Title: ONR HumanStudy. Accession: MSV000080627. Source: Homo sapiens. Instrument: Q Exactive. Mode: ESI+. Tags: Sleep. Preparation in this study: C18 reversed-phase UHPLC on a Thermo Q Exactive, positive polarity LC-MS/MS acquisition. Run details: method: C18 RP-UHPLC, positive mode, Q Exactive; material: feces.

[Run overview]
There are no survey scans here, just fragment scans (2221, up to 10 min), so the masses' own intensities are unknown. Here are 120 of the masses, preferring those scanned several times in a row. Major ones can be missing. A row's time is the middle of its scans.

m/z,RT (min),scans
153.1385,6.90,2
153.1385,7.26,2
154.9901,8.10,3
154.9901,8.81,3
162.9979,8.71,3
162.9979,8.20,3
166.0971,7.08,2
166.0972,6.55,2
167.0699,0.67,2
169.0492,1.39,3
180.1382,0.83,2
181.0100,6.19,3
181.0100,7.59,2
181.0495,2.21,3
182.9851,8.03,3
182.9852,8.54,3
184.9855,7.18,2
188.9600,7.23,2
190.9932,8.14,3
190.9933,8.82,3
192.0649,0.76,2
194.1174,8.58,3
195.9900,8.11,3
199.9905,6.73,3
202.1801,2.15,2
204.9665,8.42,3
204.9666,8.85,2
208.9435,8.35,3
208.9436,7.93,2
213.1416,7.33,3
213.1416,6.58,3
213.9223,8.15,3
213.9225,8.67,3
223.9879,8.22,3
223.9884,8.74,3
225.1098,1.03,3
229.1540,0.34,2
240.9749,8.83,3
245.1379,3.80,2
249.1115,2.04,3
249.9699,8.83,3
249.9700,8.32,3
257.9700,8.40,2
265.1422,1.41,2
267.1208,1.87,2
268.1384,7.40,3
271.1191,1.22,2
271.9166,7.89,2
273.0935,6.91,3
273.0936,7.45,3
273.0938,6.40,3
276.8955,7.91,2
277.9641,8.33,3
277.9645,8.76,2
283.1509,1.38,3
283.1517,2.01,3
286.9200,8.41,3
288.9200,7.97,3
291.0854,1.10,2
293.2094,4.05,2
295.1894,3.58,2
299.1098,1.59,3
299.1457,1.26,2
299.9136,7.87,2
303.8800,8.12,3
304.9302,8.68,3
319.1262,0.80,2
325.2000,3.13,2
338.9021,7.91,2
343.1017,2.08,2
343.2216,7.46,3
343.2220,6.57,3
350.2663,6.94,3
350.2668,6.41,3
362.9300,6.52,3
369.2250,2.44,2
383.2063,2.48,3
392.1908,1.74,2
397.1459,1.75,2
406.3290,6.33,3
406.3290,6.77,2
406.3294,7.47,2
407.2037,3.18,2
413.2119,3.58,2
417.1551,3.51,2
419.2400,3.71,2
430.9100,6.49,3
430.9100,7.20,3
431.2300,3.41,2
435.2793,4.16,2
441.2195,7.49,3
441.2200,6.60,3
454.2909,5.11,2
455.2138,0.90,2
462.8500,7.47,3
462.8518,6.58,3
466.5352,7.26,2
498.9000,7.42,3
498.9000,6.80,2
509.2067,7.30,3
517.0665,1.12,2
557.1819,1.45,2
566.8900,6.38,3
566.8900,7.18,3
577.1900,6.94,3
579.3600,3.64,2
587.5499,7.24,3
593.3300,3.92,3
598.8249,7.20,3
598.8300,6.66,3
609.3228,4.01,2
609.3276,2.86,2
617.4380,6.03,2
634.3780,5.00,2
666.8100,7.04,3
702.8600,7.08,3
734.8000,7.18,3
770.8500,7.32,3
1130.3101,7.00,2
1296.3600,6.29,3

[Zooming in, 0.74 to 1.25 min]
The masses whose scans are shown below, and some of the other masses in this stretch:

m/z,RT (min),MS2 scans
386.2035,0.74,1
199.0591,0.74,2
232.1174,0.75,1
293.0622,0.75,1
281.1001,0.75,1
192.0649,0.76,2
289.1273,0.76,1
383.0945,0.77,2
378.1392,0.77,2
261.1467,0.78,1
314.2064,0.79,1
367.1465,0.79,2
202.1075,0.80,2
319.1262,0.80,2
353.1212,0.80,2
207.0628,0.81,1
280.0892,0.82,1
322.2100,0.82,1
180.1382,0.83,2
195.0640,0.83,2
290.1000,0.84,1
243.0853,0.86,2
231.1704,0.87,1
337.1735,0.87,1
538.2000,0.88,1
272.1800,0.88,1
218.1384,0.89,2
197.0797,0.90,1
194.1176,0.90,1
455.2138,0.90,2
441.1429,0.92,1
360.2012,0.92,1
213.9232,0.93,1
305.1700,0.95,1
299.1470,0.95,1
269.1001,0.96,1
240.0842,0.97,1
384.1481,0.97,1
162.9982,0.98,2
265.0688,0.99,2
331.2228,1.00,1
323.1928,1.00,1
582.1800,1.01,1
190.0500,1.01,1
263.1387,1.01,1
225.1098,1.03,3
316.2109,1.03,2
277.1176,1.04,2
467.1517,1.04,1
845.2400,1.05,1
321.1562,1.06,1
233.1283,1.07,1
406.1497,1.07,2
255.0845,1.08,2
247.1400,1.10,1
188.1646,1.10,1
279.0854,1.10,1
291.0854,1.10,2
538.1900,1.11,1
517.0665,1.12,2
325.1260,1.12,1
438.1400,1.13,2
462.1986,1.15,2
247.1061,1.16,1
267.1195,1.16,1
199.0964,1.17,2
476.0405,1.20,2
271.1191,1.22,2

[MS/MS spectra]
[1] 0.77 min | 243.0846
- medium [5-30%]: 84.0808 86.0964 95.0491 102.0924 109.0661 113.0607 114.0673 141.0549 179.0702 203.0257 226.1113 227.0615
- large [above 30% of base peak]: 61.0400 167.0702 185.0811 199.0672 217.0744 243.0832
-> By mass alone: 113.0607 C6H9O2+, 84.0808 C5H10N+. Often a marker: 84.0808 (lysine or pipecolate immonium); isomers are possible.

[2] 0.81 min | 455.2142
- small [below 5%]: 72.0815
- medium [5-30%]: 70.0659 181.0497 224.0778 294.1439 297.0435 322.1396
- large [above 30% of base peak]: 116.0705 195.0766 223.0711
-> By mass alone: 116.0705 C5H10NO2+, 70.0659 C4H8N+.

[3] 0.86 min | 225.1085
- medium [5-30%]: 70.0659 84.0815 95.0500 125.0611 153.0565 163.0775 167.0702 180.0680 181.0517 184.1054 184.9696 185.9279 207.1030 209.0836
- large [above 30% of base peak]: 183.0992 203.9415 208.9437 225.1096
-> Precursor loses C2H2O to 183.0992.

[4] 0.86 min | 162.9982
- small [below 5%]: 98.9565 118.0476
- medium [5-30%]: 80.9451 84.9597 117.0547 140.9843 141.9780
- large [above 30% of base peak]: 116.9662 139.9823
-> Likely inorganic or metal-containing ion. (p = 0.80)

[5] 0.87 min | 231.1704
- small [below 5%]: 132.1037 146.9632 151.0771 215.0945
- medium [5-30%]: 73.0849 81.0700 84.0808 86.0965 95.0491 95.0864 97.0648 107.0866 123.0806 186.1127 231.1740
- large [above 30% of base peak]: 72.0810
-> Likely formula C11H22N2O3 ([M+H]+, ion C11H23N2O3+). (p = 0.90). Class: Carboxylic acids and derivatives.
Assigned peaks:
- 72.0810 C4H10N+ (C7H13NO3 lost)
- 81.0700 C6H9+ (C5H14N2O3 lost)
- 84.0808 C5H10N+ (C6H13NO3 lost)
- 86.0965 C5H12N+ (C6H11NO3 lost)
- 95.0491 C6H7O+
- 95.0864 C7H11+ (C4H12N2O3 lost)
- 97.0648 C6H9O+ (C5H14N2O2 lost)
- 107.0866 C8H11+
- 186.1127 C9H16NO3+ (C2H7N lost)
Structure candidates for C11H22N2O3 [M+H]+, most likely first:
- ValylIsoleucine, CCC(C)C(NC(=O)C(N)C(C)C)C(=O)O 0.14
- Valylleucine, CC(C)CC(NC(=O)C(N)C(C)C)C(=O)O 0.11
- other 0.75

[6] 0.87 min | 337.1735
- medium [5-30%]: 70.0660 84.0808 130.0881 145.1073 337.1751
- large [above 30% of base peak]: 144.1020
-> By mass alone: 84.0808 C5H10N+, 70.0660 C4H8N+. Often a marker: 84.0808 (lysine or pipecolate immonium); isomers are possible.

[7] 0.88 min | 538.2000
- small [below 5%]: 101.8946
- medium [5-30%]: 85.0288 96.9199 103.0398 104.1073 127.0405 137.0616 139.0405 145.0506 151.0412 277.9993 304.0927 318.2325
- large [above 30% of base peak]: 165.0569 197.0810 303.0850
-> By mass alone: 104.1073 C5H14NO+, 85.0288 C4H5O2+.

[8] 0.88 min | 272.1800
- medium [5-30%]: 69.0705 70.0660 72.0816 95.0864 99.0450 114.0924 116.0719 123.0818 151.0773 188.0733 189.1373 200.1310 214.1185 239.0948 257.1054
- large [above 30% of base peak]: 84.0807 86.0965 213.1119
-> By mass alone: 114.0924 C6H12NO+, 95.0864 C7H11+, 86.0965 C5H12N+, 84.0807 C5H10N+, 72.0816 C4H10N+, 70.0660 C4H8N+, 69.0705 C5H9+. Often a marker: 86.0965 (leucine or isoleucine immonium), 84.0807 (lysine or pipecolate immonium), 70.0660 (proline immonium); isomers are possible.

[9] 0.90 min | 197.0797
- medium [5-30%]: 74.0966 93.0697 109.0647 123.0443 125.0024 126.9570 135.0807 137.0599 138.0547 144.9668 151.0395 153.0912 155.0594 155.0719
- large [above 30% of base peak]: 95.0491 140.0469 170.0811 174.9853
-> By mass alone: 93.0697 C7H9+.

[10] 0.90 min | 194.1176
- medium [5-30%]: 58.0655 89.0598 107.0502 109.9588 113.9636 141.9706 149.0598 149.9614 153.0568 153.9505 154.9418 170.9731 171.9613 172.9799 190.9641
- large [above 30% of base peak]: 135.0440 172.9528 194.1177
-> Tentative composition C11H16NO2+.

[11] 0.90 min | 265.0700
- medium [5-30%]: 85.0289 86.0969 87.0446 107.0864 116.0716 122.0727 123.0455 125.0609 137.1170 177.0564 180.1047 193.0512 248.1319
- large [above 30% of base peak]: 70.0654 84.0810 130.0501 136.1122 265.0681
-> By mass alone: 130.0501 C5H8NO3+, 125.0609 C7H9O2+, 116.0716 C5H10NO2+, 107.0864 C8H11+, 87.0446 C4H7O2+, 86.0969 C5H12N+, 85.0289 C4H5O2+, 84.0810 C5H10N+, 70.0654 C4H8N+. Often a marker: 84.0810 (lysine or pipecolate immonium), 70.0654 (proline immonium); isomers are possible.

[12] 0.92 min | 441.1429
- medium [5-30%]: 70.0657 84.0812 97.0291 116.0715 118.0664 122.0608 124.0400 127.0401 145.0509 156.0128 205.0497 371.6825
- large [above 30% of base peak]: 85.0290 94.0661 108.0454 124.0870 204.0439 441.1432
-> Tentatively Cc1cc(C)nc(NS(=O)(=O)c2ccc(NC3OC(CO)C(O)C(O)C3O)cc2)n1 (C18H24N4O7S, [M+H]+). (p = 0.69). Class: Benzene and substituted derivatives.
Assigned peaks:
- 70.0657 C4H8N+
- 84.0812 C5H10N+
- 85.0290 C4H5O2+
- 94.0661 C6H8N+
- 97.0291 C5H5O2+
- 108.0454 C6H6NO+
- 116.0715 C5H10NO2+
- 122.0608 C7H8NO+
- 124.0400 C6H6NO2+
- 124.0870 C6H10N3+
- 127.0401 C6H7O3+
- 145.0509 C7H5N4+
- 156.0128 C2H6NO7+
- 441.1432 C18H25N4O7S+ precursor
Structure candidates for C18H24N4O7S [M+H]+, most likely first:
- Cc1cc(C)nc(NS(=O)(=O)c2ccc(NC3OC(CO)C(O)C(O)C3O)cc2)n1 0.69
- other 0.31

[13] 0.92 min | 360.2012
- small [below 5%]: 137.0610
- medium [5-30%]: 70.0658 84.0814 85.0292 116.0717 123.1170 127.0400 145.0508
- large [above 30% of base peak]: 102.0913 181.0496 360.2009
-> Tentative composition C17H30NO7+. A better scan would help confirm this. (p = 0.69).
Assigned peaks:
- 70.0658 C4H8N+
- 84.0814 C5H10N+
- 85.0292 C4H5O2+
- 102.0913 C5H12NO+
- 116.0717 C5H10NO2+
- 123.1170 C9H15+
- 127.0400 C6H7O3+
- 181.0496 C9H9O4+
- 360.2009 C17H30NO7+ precursor

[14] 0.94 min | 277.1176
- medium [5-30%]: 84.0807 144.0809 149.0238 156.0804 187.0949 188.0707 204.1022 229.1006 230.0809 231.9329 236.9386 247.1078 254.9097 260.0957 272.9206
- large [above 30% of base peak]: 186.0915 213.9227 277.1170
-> Precursor loses CH2O to 247.1078. By mass alone: 156.0804 C11H10N+, 144.0809 C10H10N+, 84.0807 C5H10N+.

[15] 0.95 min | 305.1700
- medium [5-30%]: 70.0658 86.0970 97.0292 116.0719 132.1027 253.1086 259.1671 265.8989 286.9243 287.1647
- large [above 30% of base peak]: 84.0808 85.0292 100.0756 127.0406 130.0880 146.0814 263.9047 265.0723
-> Likely formula C13H24N2O6 ([M+H]+, ion C13H25N2O6+). (p = 0.81).
Assigned peaks:
- 70.0658 C4H8N+
- 84.0808 C5H10N+
- 85.0292 C4H5O2+
- 86.0970 C5H12N+
- 97.0292 C5H5O2+
- 100.0756 C5H10NO+
- 127.0406 C9H5N+•
- 132.1027 C6H14NO2+ (C7H11NO4 lost)
- 146.0814 C6H12NO3+ (C7H13NO3 lost)
- 259.1671 C12H23N2O4+ (CH2O2 lost)
Structure candidates for C13H24N2O6 [M+H]+, most likely first:
- O=C(O)C(CCO)N1CCCN(C(CCO)C(=O)O)CC1 0.31
- other 0.69

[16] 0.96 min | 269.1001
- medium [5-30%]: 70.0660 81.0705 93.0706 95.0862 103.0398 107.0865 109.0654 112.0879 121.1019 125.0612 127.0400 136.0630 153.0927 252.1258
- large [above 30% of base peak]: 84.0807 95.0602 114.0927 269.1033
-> By mass alone: 109.0654 C7H9O+, 107.0865 C8H11+, 95.0862 C7H11+, 95.0602 C5H7N2+, 93.0706 C7H9+, 84.0807 C5H10N+, 81.0705 C6H9+, 70.0660 C4H8N+. Often a marker: 84.0807 (lysine or pipecolate immonium), 70.0660 (proline immonium); isomers are possible.

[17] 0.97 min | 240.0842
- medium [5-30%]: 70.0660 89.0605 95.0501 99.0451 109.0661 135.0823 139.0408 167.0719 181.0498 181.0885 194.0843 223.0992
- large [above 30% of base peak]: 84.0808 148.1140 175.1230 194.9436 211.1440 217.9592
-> By mass alone: 99.0451 C5H7O2+, 95.0501 C6H7O+, 89.0605 C4H9O2+, 84.0808 C5H10N+, 70.0660 C4H8N+. Often a marker: 89.0605 (polyethylene glycol unit), 84.0808 (lysine or pipecolate immonium), 70.0660 (proline immonium); isomers are possible.

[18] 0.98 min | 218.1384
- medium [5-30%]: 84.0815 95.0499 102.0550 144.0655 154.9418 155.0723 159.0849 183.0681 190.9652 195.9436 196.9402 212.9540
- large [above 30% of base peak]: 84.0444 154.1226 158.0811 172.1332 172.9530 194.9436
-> Ion formula C10H20NO4+; adduct and structure open. A better scan would help confirm this. (p = 0.97).
Assigned peaks:
- 84.0444 C4H6NO+ (C6H14O3 lost)
- 84.0815 C5H10N+ (C5H10O4 lost)
- 95.0499 C6H7O+
- 102.0550 C4H8NO2+ (C6H12O2 lost)
- 144.0655 C6H10NO3+ (C4H10O lost)
- 154.1226 C9H16NO+ (CH2O2 + H2O lost)
- 158.0811 C7H12NO3+ (C3H8O lost)
- 172.1332 C9H18NO2+ (CH2O2 lost)

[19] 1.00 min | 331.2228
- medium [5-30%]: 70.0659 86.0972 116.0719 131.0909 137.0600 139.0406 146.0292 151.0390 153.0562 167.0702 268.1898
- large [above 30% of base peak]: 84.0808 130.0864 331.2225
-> Tentative composition C16H31N2O5+. (p = 0.66).
Assigned peaks:
- 70.0659 C4H8N+
- 84.0808 C5H10N+
- 86.0972 C5H12N+
- 130.0864 C6H12NO2+
- 137.0600 C8H9O2+
- 151.0390 C8H7O3+
- 167.0702 C9H11O3+
- 268.1898 C15H26NO3+ (CH5NO2 lost)
- 331.2225 C16H31N2O5+ precursor

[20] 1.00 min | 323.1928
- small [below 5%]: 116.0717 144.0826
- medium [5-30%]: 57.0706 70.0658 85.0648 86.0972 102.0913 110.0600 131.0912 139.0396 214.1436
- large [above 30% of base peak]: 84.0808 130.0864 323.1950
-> By mass alone: 116.0717 C5H10NO2+, 86.0972 C5H12N+, 84.0808 C5H10N+, 70.0658 C4H8N+, 57.0706 C4H9+. Often a marker: 84.0808 (lysine or pipecolate immonium); isomers are possible. Candidate ion formulas, none certain: C12H27N4O6+, score 0.14.

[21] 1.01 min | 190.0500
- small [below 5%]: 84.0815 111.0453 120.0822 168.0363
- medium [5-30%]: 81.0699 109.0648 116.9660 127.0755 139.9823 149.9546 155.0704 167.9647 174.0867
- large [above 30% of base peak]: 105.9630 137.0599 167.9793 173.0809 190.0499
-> Tentative composition C10H8NO3+. A better scan would help confirm this. Some main peaks are unassigned, so the spectrum may be mixed.

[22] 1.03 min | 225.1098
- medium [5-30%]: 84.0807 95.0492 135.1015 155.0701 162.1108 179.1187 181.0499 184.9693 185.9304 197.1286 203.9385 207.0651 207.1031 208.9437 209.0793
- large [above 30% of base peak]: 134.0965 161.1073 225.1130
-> By mass alone: 134.0965 C9H12N+, 84.0807 C5H10N+. Often a marker: 84.0807 (lysine or pipecolate immonium); isomers are possible.

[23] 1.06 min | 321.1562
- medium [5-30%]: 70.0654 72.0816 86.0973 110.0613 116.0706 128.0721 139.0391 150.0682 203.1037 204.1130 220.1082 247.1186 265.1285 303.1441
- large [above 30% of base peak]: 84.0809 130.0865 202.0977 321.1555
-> By mass alone: 116.0706 C5H10NO2+, 86.0973 C5H12N+, 84.0809 C5H10N+, 72.0816 C4H10N+, 70.0654 C4H8N+. Often a marker: 84.0809 (lysine or pipecolate immonium), 70.0654 (proline immonium); isomers are possible. Candidate ion formulas, none certain: C15H21N4O4+, score 0.22.

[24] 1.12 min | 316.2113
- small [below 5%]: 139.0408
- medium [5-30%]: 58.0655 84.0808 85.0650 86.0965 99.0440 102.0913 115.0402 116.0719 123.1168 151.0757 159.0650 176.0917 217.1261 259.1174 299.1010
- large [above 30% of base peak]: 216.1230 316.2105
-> Tentatively COC(=O)CCC(=O)OCCN1C(C)(C)CC(O)CC1(C)C (C16H29NO5, [M+H]+). (p = 0.60).
Assigned peaks:
- 58.0655 C3H8N+
- 84.0808 C5H10N+
- 85.0650 C5H9O+
- 86.0965 C5H12N+
- 99.0440 C5H7O2+
- 102.0913 C5H12NO+
- 115.0402 C5H7O3+
- 123.1168 C9H15+ (C7H15NO5 lost)
- 151.0757 C9H11O2+
- 159.0650 C7H11O4+ (C9H19NO lost)
- 176.0917 C7H14NO4+ (C9H16O lost)
- 216.1230 C10H18NO4+ (C6H12O lost)
- 316.2105 C16H30NO5+ precursor
Structure candidates for C16H29NO5 [M+H]+, most likely first:
- COC(=O)CCC(=O)OCCN1C(C)(C)CC(O)CC1(C)C 0.60
- C=C(CC(=O)OC)OOCCN1C(C)(C)CC(O)CC1(C)C 0.06
- COC(=O)CCC(=O)OCCN1C(C)(C)CCC(O)C1(C)C 0.03
- other 0.31

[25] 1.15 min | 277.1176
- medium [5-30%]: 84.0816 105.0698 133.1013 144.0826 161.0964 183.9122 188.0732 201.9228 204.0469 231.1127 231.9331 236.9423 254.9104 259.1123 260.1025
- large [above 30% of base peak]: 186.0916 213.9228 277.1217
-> Precursor loses CH2O2 to 231.1127. By mass alone: 133.1013 C10H13+, 105.0698 C8H9+, 84.0816 C5H10N+.

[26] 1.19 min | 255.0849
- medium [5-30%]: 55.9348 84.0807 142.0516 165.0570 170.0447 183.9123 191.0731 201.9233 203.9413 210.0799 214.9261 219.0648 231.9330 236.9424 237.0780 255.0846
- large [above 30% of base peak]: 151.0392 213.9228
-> Precursor loses 2 H2O to 219.0648. By mass alone: 84.0807 C5H10N+.

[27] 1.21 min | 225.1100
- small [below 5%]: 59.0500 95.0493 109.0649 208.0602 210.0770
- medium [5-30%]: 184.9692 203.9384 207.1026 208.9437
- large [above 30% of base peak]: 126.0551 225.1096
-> Tentative composition C10H18NaO4+. A better scan would help confirm this.

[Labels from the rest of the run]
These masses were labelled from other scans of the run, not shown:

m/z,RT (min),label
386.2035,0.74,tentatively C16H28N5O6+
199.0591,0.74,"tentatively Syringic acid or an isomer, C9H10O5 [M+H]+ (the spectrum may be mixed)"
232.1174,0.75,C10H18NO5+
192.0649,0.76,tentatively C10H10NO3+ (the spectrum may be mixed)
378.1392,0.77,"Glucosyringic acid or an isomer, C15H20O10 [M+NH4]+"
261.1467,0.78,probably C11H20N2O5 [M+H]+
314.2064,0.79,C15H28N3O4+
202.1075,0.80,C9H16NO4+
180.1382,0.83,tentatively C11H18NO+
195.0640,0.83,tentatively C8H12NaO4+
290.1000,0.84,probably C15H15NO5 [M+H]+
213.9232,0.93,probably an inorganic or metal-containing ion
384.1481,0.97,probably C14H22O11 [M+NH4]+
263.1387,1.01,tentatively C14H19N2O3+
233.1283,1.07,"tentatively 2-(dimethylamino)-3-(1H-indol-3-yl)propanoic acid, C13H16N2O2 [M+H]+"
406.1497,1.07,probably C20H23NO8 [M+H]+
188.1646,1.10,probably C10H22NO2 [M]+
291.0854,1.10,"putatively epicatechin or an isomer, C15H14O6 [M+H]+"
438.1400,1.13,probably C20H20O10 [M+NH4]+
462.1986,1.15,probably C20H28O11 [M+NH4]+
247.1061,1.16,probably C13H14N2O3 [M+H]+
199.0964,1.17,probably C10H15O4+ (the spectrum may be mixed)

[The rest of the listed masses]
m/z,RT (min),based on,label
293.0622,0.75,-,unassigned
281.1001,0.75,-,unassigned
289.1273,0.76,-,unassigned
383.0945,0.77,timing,probably [M+Na]+ of the molecule that gives 378.1392 (Glucosyringic acid or an isomer)
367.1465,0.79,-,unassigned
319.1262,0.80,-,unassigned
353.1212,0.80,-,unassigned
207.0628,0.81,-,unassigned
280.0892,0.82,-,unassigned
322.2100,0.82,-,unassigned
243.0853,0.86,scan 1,unassigned
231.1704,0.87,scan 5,probably C11H22N2O3 [M+H]+
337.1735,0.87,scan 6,unassigned
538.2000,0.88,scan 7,unassigned
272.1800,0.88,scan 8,unassigned
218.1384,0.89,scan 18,probably C10H20NO4+
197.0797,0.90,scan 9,unassigned
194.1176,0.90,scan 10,tentatively C11H16NO2+
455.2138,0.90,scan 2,unassigned
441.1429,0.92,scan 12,"tentatively Cc1cc(C)nc(NS(=O)(=O)c2ccc(NC3OC(CO)C(O)C(O)C3O)cc2)n1, C18H24N4O7S [M+H]+"
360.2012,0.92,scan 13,tentatively C17H30NO7+
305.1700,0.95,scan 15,probably C13H24N2O6 [M+H]+
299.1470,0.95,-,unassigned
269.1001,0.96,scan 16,unassigned
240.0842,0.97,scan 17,unassigned
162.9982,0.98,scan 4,probably an inorganic or metal-containing ion
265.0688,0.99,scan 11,unassigned
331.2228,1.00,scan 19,tentatively C16H31N2O5+
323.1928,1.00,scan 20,unassigned
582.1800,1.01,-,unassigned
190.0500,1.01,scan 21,tentatively C10H8NO3+ (the spectrum may be mixed)
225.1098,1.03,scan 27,tentatively C10H18NaO4+
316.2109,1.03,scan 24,"tentatively COC(=O)CCC(=O)OCCN1C(C)(C)CC(O)CC1(C)C, C16H29NO5 [M+H]+, usually a lab contaminant"
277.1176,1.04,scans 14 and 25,unassigned
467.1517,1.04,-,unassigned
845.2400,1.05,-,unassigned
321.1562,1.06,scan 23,unassigned
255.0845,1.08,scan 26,unassigned
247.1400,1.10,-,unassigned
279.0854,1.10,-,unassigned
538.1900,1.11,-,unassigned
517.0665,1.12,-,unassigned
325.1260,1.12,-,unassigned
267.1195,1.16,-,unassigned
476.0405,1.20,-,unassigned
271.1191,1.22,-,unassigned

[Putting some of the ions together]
- At 0.77 min, 2 masses probably come from one molecule, Glucosyringic acid or an isomer (C15H20O10): 378.1392 [M+NH4]+ and 383.0945 [M+Na]+.